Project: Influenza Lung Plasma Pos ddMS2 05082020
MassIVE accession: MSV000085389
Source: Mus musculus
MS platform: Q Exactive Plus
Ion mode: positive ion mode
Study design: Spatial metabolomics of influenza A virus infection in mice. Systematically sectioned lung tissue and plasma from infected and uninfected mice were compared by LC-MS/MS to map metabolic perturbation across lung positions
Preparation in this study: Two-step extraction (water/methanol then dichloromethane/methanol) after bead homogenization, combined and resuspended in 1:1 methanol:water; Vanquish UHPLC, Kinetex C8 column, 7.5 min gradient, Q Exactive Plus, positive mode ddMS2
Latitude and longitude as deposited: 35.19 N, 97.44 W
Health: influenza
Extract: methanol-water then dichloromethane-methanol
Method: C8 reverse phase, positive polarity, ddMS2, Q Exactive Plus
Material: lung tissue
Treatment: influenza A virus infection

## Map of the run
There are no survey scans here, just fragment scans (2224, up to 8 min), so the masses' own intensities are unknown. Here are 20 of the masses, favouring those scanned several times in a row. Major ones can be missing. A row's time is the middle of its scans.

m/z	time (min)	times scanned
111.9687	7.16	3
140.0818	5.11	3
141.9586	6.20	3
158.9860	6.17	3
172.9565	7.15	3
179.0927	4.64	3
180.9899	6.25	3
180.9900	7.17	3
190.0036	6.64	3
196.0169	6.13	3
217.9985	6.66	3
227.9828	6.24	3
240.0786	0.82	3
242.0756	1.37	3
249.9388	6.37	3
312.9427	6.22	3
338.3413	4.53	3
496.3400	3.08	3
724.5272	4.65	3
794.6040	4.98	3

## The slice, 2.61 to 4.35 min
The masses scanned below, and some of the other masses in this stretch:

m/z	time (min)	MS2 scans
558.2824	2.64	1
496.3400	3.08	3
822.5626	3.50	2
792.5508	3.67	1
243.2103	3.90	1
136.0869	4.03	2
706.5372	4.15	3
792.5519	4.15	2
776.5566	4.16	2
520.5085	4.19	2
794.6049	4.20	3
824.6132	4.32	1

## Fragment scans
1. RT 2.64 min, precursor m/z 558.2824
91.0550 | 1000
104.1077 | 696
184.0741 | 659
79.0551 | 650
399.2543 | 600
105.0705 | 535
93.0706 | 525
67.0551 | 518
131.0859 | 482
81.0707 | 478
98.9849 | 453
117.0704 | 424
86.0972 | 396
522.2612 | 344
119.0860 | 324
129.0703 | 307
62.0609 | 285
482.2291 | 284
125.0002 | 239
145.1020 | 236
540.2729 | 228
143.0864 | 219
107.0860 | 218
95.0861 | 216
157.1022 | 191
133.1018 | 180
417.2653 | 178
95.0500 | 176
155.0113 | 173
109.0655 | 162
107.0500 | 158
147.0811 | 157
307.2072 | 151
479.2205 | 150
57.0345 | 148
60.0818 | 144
Ion C27H45NO9P+; neutral C27H44NO9P, RDBE 7; structure open.
Fragment ions:
  540.2729 = C27H43NO8P+
  479.2205 = C25H36O7P+
  417.2653 = C25H37O5+
  184.0741 = C5H15NO4P+
  157.1022 = C12H13+
  155.0113 = C3H8O5P+
  147.0811 = C10H11O+
  145.1020 = C11H13+
  143.0864 = C11H11+
  133.1018 = C10H13+
  131.0859 = C10H11+
  129.0703 = C10H9+
  125.0002 = C2H6O4P+
  119.0860 = C9H11+
  117.0704 = C9H9+
  109.0655 = C7H9O+
  107.0860 = C8H11+
  107.0500 = C7H7O+
  105.0705 = C8H9+
  104.1077 = C5H14NO+
  98.9849 = H4O4P+
  95.0861 = C7H11+
  95.0500 = C6H7O+
  93.0706 = C7H9+
  91.0550 = C7H7+
  86.0972 = C5H12N+
  81.0707 = C6H9+
  79.0551 = C6H7+
  67.0551 = C5H7+
  62.0609 = C2H8NO+
  60.0818 = C3H10N+
  57.0345 = C3H5O+

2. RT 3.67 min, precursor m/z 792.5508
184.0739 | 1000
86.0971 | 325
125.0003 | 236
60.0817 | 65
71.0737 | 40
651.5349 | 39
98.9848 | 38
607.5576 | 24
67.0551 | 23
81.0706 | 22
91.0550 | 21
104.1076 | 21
Ion formula C45H79NO8P+; adduct and structure open. Class: Glycerophospholipids.
Fragment ions:
  184.0739 = C5H15NO4P+
  125.0003 = C2H6O4P+
  86.0971 = C5H12N+
  60.0817 = C3H10N+

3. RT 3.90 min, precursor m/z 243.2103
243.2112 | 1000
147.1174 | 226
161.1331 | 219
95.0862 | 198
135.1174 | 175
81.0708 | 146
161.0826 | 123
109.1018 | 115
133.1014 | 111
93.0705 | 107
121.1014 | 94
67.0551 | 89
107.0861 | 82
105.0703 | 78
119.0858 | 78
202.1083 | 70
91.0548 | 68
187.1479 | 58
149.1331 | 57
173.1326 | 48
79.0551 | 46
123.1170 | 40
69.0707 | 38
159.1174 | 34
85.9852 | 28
Ion formula C18H27+; adduct and structure open.
Fragment ions:
  243.2112 = C18H27+ (precursor)
  173.1326 = C13H17+
  161.1331 = C12H17+
  159.1174 = C12H15+
  149.1331 = C11H17+
  147.1174 = C11H15+
  135.1174 = C10H15+
  133.1014 = C10H13+
  123.1170 = C9H15+
  121.1014 = C9H13+
  119.0858 = C9H11+
  109.1018 = C8H13+
  107.0861 = C8H11+
  105.0703 = C8H9+
  95.0862 = C7H11+
  93.0705 = C7H9+
  91.0548 = C7H7+
  81.0708 = C6H9+
  79.0551 = C6H7+
  69.0707 = C5H9+
  67.0551 = C5H7+

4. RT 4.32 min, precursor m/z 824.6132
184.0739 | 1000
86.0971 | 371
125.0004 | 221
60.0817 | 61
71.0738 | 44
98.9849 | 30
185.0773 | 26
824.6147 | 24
Ion formula C47H87NO8P+; adduct and structure open. Class: Glycerophospholipids.
Fragment ions:
  824.6147 = C47H87NO8P+ (precursor)
  184.0739 = C5H15NO4P+
  125.0004 = C2H6O4P+
  86.0971 = C5H12N+
  60.0817 = C3H10N+

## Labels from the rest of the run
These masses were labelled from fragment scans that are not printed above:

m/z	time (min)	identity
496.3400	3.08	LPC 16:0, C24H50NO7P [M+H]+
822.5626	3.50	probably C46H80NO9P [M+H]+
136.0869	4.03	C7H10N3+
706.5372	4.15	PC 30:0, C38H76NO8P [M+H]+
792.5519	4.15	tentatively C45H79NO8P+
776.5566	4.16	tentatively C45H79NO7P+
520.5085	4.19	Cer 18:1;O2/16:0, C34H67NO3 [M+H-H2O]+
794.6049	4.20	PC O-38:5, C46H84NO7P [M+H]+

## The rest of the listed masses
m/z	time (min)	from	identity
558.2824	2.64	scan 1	C27H45NO9P+
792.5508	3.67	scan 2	C45H79NO8P+
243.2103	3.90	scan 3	C18H27+
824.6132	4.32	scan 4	C47H87NO8P+